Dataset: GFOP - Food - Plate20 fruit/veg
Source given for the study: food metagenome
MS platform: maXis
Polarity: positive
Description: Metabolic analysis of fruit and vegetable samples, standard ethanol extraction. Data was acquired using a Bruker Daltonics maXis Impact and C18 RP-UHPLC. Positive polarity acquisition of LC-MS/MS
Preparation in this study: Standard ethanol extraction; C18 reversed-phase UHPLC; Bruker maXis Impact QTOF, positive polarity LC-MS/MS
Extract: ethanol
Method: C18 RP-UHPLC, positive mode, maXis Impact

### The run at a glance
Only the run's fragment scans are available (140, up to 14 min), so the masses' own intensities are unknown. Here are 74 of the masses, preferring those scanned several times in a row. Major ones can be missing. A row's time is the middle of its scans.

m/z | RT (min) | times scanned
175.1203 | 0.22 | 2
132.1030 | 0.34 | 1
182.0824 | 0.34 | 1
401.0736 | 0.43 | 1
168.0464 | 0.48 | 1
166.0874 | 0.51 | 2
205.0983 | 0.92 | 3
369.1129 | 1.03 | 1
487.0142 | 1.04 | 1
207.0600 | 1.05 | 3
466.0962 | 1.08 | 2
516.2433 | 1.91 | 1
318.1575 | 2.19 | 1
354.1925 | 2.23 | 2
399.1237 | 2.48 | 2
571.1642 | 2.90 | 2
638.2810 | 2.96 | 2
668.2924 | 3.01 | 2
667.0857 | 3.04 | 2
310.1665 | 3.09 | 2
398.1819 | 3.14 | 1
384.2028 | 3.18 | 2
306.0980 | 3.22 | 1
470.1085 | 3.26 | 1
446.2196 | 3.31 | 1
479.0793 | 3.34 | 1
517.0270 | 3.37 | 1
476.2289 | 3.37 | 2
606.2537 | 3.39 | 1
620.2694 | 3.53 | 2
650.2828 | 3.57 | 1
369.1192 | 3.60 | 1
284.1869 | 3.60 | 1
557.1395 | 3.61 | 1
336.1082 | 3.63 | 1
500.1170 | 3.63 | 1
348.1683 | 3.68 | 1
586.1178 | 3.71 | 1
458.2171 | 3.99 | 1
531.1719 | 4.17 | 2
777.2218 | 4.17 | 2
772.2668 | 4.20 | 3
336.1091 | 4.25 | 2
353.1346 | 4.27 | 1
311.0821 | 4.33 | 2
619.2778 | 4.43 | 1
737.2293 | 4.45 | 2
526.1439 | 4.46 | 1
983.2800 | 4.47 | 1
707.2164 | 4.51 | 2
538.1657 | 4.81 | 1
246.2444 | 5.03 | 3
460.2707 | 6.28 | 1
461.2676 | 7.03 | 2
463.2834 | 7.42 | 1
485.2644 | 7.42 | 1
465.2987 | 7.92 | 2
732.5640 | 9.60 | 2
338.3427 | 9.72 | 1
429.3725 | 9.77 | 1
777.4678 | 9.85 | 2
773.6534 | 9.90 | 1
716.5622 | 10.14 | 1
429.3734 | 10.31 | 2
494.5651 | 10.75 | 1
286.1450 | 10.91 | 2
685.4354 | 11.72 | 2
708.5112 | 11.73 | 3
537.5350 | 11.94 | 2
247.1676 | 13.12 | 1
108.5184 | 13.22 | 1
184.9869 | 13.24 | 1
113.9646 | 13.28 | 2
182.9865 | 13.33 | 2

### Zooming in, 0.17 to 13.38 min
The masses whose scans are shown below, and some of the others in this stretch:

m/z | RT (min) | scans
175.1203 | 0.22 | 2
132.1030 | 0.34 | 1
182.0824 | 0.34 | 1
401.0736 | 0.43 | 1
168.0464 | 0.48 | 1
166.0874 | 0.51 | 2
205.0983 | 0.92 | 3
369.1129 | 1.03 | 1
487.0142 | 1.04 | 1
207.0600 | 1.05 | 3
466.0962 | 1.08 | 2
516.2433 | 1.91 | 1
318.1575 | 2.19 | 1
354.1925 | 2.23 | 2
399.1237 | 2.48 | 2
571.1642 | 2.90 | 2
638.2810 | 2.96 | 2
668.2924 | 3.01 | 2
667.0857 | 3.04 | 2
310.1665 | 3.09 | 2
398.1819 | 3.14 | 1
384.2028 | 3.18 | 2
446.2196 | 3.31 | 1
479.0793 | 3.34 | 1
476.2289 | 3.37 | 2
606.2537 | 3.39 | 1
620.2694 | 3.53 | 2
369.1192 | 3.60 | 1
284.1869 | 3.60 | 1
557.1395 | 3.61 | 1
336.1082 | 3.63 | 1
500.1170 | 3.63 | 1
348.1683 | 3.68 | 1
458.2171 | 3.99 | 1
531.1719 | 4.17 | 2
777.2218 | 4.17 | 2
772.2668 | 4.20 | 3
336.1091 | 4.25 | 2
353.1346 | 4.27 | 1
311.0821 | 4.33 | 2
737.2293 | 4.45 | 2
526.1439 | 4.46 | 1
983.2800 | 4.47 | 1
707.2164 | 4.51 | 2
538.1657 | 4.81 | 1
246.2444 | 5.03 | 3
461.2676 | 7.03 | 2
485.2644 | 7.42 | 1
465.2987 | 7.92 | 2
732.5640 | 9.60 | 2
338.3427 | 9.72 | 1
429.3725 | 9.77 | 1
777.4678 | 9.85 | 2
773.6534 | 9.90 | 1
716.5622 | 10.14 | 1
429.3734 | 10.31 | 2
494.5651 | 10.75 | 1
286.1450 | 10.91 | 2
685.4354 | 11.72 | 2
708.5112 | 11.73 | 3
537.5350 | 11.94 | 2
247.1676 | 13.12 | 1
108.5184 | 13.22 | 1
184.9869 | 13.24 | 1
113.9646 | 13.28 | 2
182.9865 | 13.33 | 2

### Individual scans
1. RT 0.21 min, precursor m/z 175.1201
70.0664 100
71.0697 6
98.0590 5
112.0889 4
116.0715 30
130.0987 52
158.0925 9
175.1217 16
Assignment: Arginine, C6H14N4O2, [M+H]+, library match (level 2). SMILES NC(N)=NCCCC(N)C(=O)O.
Fragment ions:
70.0664 = C4H8N+
112.0889 = C5H10N3+
116.0715 = C5H10NO2+
130.0987 = C5H12N3O+
158.0925 = C6H12N3O2+
175.1217 = precursor

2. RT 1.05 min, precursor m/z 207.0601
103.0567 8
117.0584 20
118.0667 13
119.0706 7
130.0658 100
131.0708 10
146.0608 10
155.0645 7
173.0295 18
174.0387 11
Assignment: C10H11N2OS+; most likely C10H10N2OS as [M+H]+. No structure assigned.
Fragment ions:
117.0584 = C8H7N+•
118.0667 = C8H8N+
130.0658 = C9H8N+
146.0608 = C9H8NO+
173.0295 = C10H7NS+•
Ranked candidates for C10H10N2OS [M+H]+:
N-hydroxy-2-(1H-indol-3-yl)ethanethioamide, ON=C(S)Cc1c[nH]c2ccccc12 (0.41)
other (0.59)

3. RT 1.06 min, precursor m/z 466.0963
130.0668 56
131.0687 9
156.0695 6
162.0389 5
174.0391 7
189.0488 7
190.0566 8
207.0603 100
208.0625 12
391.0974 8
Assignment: C16H24N3O9S2+; most likely C16H20N2O9S2 as [M+NH4]+. No structure assigned.
Fragment ions:
130.0668 = C9H8N+
162.0389 = C9H8NS+
174.0391 = C10H8NS+
189.0488 = C10H9N2S+
207.0603 = C10H11N2OS+

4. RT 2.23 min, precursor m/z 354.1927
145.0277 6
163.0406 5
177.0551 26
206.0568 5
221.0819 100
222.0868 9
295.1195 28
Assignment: C18H28NO6+; most likely C18H28NO6 as [M]+. No structure assigned.
Fragment ions:
163.0406 = C9H7O3+
177.0551 = C10H9O3+
221.0819 = C12H13O4+
295.1195 = C15H19O6+

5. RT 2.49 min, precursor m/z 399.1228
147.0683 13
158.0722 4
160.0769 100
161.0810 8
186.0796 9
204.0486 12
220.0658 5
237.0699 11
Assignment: C17H23N2O7S+; most likely C17H22N2O7S as [M+H]+. No structure assigned.
Fragment ions:
147.0683 = C9H9NO+•
160.0769 = C10H10NO+
204.0486 = C11H10NOS+
220.0658 = C8H14NO4S+
237.0699 = C11H13N2O2S+
Ranked candidates for C17H22N2O7S [M+H]+:
COc1cccc2[nH]cc(CC(=NO)SC3OC(CO)C(O)C(O)C3O)c12 (0.49)
other (0.51)

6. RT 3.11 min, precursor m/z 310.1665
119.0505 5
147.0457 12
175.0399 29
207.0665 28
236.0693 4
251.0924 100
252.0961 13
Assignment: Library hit: Sinapine; C16H24NO5; [M]+; COc1cc(C=CC(=O)OCC[N+](C)(C)C)cc(OC)c1O.
Fragment ions:
119.0505 = C8H7O+
147.0457 = C9H7O2+ coumaroyl acylium
207.0665 = C11H11O4+
251.0924 = C13H15O5+

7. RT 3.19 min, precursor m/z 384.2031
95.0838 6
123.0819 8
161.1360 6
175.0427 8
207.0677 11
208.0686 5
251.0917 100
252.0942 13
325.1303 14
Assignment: Precursor loses C3H9N to 325.1303. Small ions: 123.0819 C8H11O+.

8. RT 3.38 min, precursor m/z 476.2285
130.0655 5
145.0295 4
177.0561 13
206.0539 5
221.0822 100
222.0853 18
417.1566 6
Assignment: Tentative composition C25H34NO8+.
Fragment ions:
130.0655 = C9H8N+
145.0295 = C9H5O2+
177.0561 = C10H9O3+
221.0822 = C12H13O4+
417.1566 = C22H25O8+

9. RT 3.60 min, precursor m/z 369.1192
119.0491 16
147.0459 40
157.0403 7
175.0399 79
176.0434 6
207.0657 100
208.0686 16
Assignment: Composition C17H21O9+; not identified further.
Fragment ions:
119.0491 = C8H7O+
147.0459 = C9H7O2+
175.0399 = C10H7O3+
207.0657 = C11H11O4+

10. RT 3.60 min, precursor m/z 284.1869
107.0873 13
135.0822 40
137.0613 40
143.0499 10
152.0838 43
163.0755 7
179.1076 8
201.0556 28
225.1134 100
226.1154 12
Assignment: Composition C15H26NO4+; not identified further.
Fragment ions:
107.0873 = C8H11+
135.0822 = C9H11O+
137.0613 = C8H9O2+
143.0499 = C10H7O+
152.0838 = C9H12O2+•
179.1076 = C11H15O2+
225.1134 = C12H17O4+

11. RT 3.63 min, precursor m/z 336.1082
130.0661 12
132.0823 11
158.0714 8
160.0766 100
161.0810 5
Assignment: Composition C16H18NO7+; not identified further.
Fragment ions:
130.0661 = C9H8N+
132.0823 = C9H10N+
160.0766 = C10H10NO+
Ranked candidates for C16H17NO7 [M+H]+:
COc1cccc2[nH]cc(CC3(O)C(=O)OC4C(O)COC43O)c12 (0.42)
COn1cc(CC2(O)C(=O)OC3C(O)COC32O)c2ccccc21 (0.10)
other (0.48)

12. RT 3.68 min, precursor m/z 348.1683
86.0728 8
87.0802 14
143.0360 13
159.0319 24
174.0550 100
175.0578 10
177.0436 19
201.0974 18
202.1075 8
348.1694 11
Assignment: C16H22N5O4+; most likely C16H21N5O4 as [M+H]+. No structure assigned. Class: Carboxylic acids and derivatives.
Fragment ions:
86.0728 = C3H8N3+
87.0802 = C5H11O+
177.0436 = C9H7NO3+•
348.1694 = precursor

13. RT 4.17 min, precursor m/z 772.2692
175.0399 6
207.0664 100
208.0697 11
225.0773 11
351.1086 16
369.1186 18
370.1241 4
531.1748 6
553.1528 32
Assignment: Composition C34H46NO19+; not identified further. Class: Cinnamic acids and derivatives.
Fragment ions:
175.0399 = C10H7O3+
207.0664 = C11H11O4+
225.0773 = C11H13O5+
351.1086 = C17H19O8+
369.1186 = C17H21O9+
531.1748 = C23H31O14+

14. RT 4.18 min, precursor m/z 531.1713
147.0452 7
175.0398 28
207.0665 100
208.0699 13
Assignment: Composition C23H31O14+; not identified further.
Fragment ions:
147.0452 = C9H7O2+
175.0398 = C10H7O3+
207.0665 = C11H11O4+

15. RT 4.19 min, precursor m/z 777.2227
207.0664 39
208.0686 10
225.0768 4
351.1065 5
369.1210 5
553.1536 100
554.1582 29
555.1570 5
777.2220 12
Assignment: C34H42NaO19+; most likely C34H42O19 as [M+Na]+. No structure assigned.
Fragment ions:
207.0664 = C11H11O4+
225.0768 = C11H13O5+
553.1536 = C23H30NaO14+
777.2220 = precursor
Ranked candidates for C34H42O19 [M+Na]+:
1,2-Disinapoylgentiobiose, COc1cc(C=CC(=O)OC2OC(COC3OC(CO)C(O)C(O)C3O)C(O)C(O)C2OC(=O)C=Cc2cc(OC)c(O)c(OC)c2)cc(OC)c1O (0.21)
Sibiricose A4, COc1cc(C=CC(=O)OC2C(CO)OC(OC3(CO)OC(CO)C(O)C3OC(=O)C=Cc3cc(OC)c(O)c(OC)c3)C(O)C2O)cc(OC)c1O (0.07)
COc1cc(C=CC(=O)OCC2OC(OCC3OC(OC(=O)C=Cc4cc(OC)c(O)c(OC)c4)C(O)C(O)C3O)C(O)C(O)C2O)cc(OC)c1O (0.06)
COc1cc(C=CC(=O)OC2OC(COC3OC(CO)C(O)C(O)C3O)C(OC(=O)C=Cc3cc(OC)c(O)c(OC)c3)C(O)C2O)cc(OC)c1O (0.04)
3',6-Disinapoylsucrose, COc1cc(C=CC(=O)OCC2OC(OC3(CO)OC(CO)C(O)C3OC(=O)C=Cc3cc(OC)c(O)c(OC)c3)C(O)C(O)C2O)cc(OC)c1O (0.04)
other (0.58)

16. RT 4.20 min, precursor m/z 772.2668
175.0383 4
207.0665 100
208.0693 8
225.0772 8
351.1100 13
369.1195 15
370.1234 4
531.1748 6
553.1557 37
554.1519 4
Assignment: Comes out with scan 15, and together they fit one molecule, C34H42O19, as [M+Na]+ there and [M+NH4]+ here. So this ion is probably C34H46NO19+.
Fragment ions:
207.0665 = C11H11O4+
225.0772 = C11H13O5+
351.1100 = C17H19O8+
369.1195 = C17H21O9+
531.1748 = C23H31O14+
553.1557 = C25H29O14+
Ranked candidates for C34H42O19 [M+NH4]+:
3',6-Disinapoylsucrose, COc1cc(C=CC(=O)OCC2OC(OC3(CO)OC(CO)C(O)C3OC(=O)C=Cc3cc(OC)c(O)c(OC)c3)C(O)C(O)C2O)cc(OC)c1O (0.07)
Sibiricose A4, COc1cc(C=CC(=O)OC2C(CO)OC(OC3(CO)OC(CO)C(O)C3OC(=O)C=Cc3cc(OC)c(O)c(OC)c3)C(O)C2O)cc(OC)c1O (0.06)
COc1cc(C=CC(=O)OCC2OC(CO)(OC3OC(CO)C(O)C(OC(=O)C=Cc4cc(OC)c(O)c(OC)c4)C3O)C(O)C2O)cc(OC)c1O (0.05)
1,2-Disinapoylgentiobiose, COc1cc(C=CC(=O)OC2OC(COC3OC(CO)C(O)C(O)C3O)C(O)C(O)C2OC(=O)C=Cc2cc(OC)c(O)c(OC)c2)cc(OC)c1O (0.04)
COc1cc(C=CC(=O)OC2C(OC3(CO)OC(CO)C(O)C3OC(=O)C=Cc3cc(OC)c(O)c(OC)c3)OC(CO)C(O)C2O)cc(OC)c1O (0.04)
other (0.74)

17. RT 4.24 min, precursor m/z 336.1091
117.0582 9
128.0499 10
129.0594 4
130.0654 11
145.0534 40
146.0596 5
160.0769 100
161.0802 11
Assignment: Tentatively COn1cc(CC2(O)C(=O)OC3C(O)COC32O)c2ccccc21 or a related isomer (C16H17NO7, [M+H]+).
Fragment ions:
128.0499 = C9H6N+
130.0654 = C9H8N+
145.0534 = C9H7NO+•
160.0769 = C10H10NO+

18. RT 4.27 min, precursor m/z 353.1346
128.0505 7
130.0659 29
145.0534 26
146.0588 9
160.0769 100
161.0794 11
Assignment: Appears at about the same time as scan 17, and the two masses fit one molecule, C16H17NO7, as [M+H]+ there and [M+NH4]+ here. That would make the ion C16H21N2O7+.
Fragment ions:
128.0505 = C9H6N+
130.0659 = C9H8N+
145.0534 = C9H7NO+•
160.0769 = C10H10NO+

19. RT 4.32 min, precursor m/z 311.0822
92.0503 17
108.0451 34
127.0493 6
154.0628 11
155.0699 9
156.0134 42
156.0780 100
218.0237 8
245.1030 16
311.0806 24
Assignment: Likely Sulfadimethoxine, COc1cc(NS(=O)(=O)c2ccc(N)cc2)nc(OC)n1 (C12H14N4O4S, [M+H]+). Class: Benzene and substituted derivatives.
Fragment ions:
92.0503 = C6H6N+
108.0451 = C6H6NO+
154.0628 = C6H8N3O2+
156.0134 = C6H6NO2S+
156.0780 = C6H10N3O2+
218.0237 = C6H8N3O4S+
311.0806 = precursor
Ranked candidates for C12H14N4O4S [M+H]+:
Sulfadimethoxine, COc1cc(NS(=O)(=O)c2ccc(N)cc2)nc(OC)n1 (0.79)
sulphamoprine, COc1cc(OC)nc(NS(=O)(=O)c2ccc(N)cc2)n1 (0.09)
Sulfadoxine, COc1ncnc(NS(=O)(=O)c2ccc(N)cc2)c1OC (0.05)
other (0.07)

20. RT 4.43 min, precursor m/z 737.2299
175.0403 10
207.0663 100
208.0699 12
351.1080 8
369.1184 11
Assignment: C34H41O18+; most likely C34H42O19 as [M+H-H2O]+. No structure assigned. Class: Cinnamic acids and derivatives.
Fragment ions:
175.0403 = C10H7O3+
207.0663 = C11H11O4+
351.1080 = C17H19O8+
369.1184 = C17H21O9+
Ranked candidates for C34H42O19 [M+H-H2O]+:
1,2-Disinapoylgentiobiose, COc1cc(C=CC(=O)OC2OC(COC3OC(CO)C(O)C(O)C3O)C(O)C(O)C2OC(=O)C=Cc2cc(OC)c(O)c(OC)c2)cc(OC)c1O (0.06)
3',6-Disinapoylsucrose, COc1cc(C=CC(=O)OCC2OC(OC3(CO)OC(CO)C(O)C3OC(=O)C=Cc3cc(OC)c(O)c(OC)c3)C(O)C(O)C2O)cc(OC)c1O (0.06)
COc1cc(C=CC(=O)OCC2OC(CO)(OC3OC(CO)C(O)C(OC(=O)C=Cc4cc(OC)c(O)c(OC)c4)C3O)C(O)C2O)cc(OC)c1O (0.03)
other (0.85)

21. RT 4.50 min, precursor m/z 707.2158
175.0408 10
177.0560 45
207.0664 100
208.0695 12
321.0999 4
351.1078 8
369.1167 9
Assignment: Composition C33H39O17+; not identified further. Class: Cinnamic acids and derivatives.
Fragment ions:
175.0408 = C10H7O3+
177.0560 = C10H9O3+
207.0664 = C11H11O4+
321.0999 = C16H17O7+
351.1078 = C17H19O8+
369.1167 = C24H17O4+
Ranked candidates for C33H40O18 [M+H-H2O]+:
2-Feruloyl-1-sinapoylgentiobiose, COc1cc(C=CC(=O)OC2C(OC(=O)C=Cc3cc(OC)c(O)c(OC)c3)OC(COC3OC(CO)C(O)C(O)C3O)C(O)C2O)ccc1O (0.06)
Arillanin A, COc1cc(C=CC(=O)OC2C(O)C(CO)OC2(CO)OC2OC(COC(=O)C=Cc3cc(OC)c(O)c(OC)c3)C(O)C(O)C2O)ccc1O (0.04)
COc1cc(C=CC(=O)OC2C(O)C(CO)OC(OC3(CO)OC(COC(=O)C=Cc4cc(OC)c(O)c(OC)c4)C(O)C3O)C2O)ccc1O (0.03)
other (0.87)

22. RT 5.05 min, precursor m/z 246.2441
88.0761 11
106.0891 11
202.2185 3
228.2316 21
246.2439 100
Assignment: Composition C14H32NO2+; not identified further. This scan alone may not settle the call.

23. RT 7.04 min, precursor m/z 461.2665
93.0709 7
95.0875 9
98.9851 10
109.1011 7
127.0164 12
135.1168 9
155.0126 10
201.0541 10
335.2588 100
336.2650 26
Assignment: C23H42O7P+; most likely C23H41O7P as [M+H]+. No structure assigned.
Fragment ions:
93.0709 = C7H9+
98.9851 = H4O4P+
109.1011 = C8H13+
127.0164 = C2H8O4P+
135.1168 = C10H15+
155.0126 = C3H8O5P+
201.0541 = C5H14O6P+
335.2588 = C21H35O3+
Ranked candidates for C23H41O7P [M+H]+:
CCC=CCC=CCC=CCCCCCCCC(=O)OCC(O)COP(=O)(O)OCC (0.44)
CCC=CCC=CCC=CCCCCCCCC(=O)OC(CO)COP(=O)(O)OCC (in silico) (0.04)
other (0.52)

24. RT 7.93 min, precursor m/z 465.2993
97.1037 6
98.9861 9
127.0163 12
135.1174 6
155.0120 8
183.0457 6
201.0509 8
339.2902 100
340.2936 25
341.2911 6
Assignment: C23H46O7P+; most likely C23H45O7P as [M+H]+. No structure assigned.
Fragment ions:
98.9861 = H4O4P+
127.0163 = C2H8O4P+
135.1174 = C10H15+
155.0120 = C3H8O5P+
339.2902 = C21H39O3+
Ranked candidates for C23H45O7P [M+H]+:
CCCCCCCCC=CCCCCCCCC(=O)OCC(O)COP(=O)(O)OCC (0.48)
CCCCCCCCC=CCCCCCCCC(=O)OCC(O)COP(=O)(OC)OC (0.19)
other (0.33)

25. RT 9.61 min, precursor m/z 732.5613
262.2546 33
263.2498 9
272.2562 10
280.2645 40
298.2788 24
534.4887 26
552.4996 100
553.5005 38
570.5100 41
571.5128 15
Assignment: C40H78NO10+; most likely C40H77NO10 as [M+H]+. No structure assigned.
Fragment ions:
262.2546 = C18H32N+
280.2645 = C18H34NO+
534.4887 = C34H64NO3+
552.4996 = C34H66NO4+
570.5100 = C34H68NO5+

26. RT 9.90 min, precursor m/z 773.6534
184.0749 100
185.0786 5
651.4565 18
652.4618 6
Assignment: [M+H]+ of SM 39:1;O2, C44H89N2O6P (rule-based lipid annotation). Only the total of carbons and double bonds is known.
Fragment ions:
184.0749 = C5H15NO4P+

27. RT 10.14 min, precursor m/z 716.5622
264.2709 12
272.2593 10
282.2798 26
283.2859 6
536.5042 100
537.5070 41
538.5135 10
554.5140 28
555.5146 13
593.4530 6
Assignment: C40H78NO9+; most likely C40H77NO9 as [M+H]+. No structure assigned.
Fragment ions:
264.2709 = C18H34N+
272.2593 = C16H34NO2+
282.2798 = C18H36NO+
536.5042 = C34H66NO3+

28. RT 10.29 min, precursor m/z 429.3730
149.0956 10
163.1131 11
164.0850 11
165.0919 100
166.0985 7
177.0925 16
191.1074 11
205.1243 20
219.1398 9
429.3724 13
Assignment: C29H49O2+; most likely C29H48O2 as [M+H]+. No structure assigned.
Fragment ions:
163.1131 = C11H15O+
164.0850 = C10H12O2+•
165.0919 = C10H13O2+
177.0925 = C11H13O2+
191.1074 = C12H15O2+
205.1243 = C13H17O2+
219.1398 = C14H19O2+
429.3724 = precursor

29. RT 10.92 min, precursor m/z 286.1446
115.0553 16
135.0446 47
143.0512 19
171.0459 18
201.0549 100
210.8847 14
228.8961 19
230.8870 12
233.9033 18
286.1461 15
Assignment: Composition C17H20NO3+; not identified further. Class: Benzodioxoles.
Fragment ions:
115.0553 = C9H7+
135.0446 = C8H7O2+
143.0512 = C10H7O+
171.0459 = C11H7O2+
201.0549 = C12H9O3+
286.1461 = precursor

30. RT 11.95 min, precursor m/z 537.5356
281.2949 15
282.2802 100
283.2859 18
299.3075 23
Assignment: Tentatively N-[2-(hexadecanoylamino)ethyl]hexadecanamide, CCCCCCCCCCCCCCCC(=O)NCCNC(=O)CCCCCCCCCCCCCCC or a related isomer (C34H68N2O2, [M+H]+).
Fragment ions:
282.2802 = C18H36NO+
299.3075 = C18H39N2O+

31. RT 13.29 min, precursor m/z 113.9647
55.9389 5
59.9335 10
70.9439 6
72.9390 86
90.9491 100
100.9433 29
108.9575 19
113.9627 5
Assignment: Likely inorganic or metal-containing ion.

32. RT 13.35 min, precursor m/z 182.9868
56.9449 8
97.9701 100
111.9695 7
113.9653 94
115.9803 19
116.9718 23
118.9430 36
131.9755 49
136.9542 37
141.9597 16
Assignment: Likely inorganic or metal-containing ion.

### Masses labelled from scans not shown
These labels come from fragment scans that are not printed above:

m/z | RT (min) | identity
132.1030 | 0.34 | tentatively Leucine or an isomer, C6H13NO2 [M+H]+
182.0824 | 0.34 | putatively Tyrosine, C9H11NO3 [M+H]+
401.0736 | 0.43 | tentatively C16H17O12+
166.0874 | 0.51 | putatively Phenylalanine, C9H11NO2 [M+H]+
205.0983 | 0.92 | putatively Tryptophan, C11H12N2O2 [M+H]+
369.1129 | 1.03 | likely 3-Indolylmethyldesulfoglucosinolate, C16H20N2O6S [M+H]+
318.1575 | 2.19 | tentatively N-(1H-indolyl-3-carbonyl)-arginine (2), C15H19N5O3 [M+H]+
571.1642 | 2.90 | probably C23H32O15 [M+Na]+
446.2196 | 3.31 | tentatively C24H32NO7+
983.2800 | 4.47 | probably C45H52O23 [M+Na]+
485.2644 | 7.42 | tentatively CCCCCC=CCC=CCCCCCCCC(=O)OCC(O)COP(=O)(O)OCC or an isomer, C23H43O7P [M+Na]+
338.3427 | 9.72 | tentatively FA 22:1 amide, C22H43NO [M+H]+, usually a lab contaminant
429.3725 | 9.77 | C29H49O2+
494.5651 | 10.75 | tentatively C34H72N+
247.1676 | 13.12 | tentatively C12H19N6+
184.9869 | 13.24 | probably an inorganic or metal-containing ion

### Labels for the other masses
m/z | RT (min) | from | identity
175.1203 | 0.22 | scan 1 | putatively Arginine, C6H14N4O2 [M+H]+
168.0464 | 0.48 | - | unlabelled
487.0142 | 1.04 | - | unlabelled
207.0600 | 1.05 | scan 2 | probably C10H10N2OS [M+H]+
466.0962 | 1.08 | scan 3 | probably C16H20N2O9S2 [M+NH4]+
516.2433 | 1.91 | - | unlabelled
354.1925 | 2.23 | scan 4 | probably C18H28NO6 [M]+
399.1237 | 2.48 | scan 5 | probably C17H22N2O7S [M+H]+
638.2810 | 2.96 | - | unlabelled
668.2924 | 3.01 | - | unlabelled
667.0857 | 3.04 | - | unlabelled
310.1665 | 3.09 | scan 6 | putatively Sinapine, C16H24NO5 [M]+
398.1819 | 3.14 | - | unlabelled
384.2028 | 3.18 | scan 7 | unlabelled
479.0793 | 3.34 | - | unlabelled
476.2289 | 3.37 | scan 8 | tentatively C25H34NO8+
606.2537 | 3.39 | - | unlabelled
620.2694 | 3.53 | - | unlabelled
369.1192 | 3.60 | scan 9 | C17H21O9+
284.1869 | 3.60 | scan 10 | C15H26NO4+
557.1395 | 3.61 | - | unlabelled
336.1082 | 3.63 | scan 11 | C16H18NO7+
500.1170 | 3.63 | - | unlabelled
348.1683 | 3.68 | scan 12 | probably C16H21N5O4 [M+H]+
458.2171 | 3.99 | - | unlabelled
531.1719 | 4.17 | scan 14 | C23H31O14+
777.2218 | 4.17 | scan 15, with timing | probably [M+Na]+ of the molecule that gives 772.2668 (C34H42O19)
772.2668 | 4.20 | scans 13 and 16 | probably C34H42O19 [M+NH4]+
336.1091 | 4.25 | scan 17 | tentatively COn1cc(CC2(O)C(=O)OC3C(O)COC32O)c2ccccc21 or an isomer, C16H17NO7 [M+H]+
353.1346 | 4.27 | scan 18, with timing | probably [M+NH4]+ of the molecule that gives 336.1091 (tentatively COn1cc(CC2(O)C(=O)OC3C(O)COC32O)c2ccccc21 or an isomer)
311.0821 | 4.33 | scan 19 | likely Sulfadimethoxine, C12H14N4O4S [M+H]+, often an added standard
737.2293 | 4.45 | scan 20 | probably C34H42O19 [M+H-H2O]+
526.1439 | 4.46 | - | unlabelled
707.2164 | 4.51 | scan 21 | C33H39O17+
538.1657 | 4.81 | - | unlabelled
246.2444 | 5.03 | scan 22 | probably C14H32NO2+
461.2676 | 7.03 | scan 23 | probably C23H41O7P [M+H]+
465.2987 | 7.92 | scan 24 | probably C23H45O7P [M+H]+
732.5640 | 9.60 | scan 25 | probably C40H77NO10 [M+H]+
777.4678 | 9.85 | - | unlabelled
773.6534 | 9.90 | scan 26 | SM 39:1;O2, C44H89N2O6P [M+H]+
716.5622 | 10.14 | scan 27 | probably C40H77NO9 [M+H]+
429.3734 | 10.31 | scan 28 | probably C29H48O2 [M+H]+
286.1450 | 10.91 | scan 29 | C17H20NO3+
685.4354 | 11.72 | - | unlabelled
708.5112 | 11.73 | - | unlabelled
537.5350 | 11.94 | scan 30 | tentatively N-[2-(hexadecanoylamino)ethyl]hexadecanamide or an isomer, C34H68N2O2 [M+H]+, usually a lab contaminant
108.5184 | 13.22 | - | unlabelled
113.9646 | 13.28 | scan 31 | probably an inorganic or metal-containing ion
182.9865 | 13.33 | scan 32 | probably an inorganic or metal-containing ion

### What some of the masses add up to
- At 4.20 min, 2 masses probably come from one molecule, C34H42O19: 772.2668 [M+NH4]+ and 777.2218 [M+Na]+.
- At 4.25 min, 2 masses probably come from one molecule, tentatively COn1cc(CC2(O)C(=O)OC3C(O)COC32O)c2ccccc21 or an isomer (C16H17NO7): 336.1091 [M+H]+ and 353.1346 [M+NH4]+.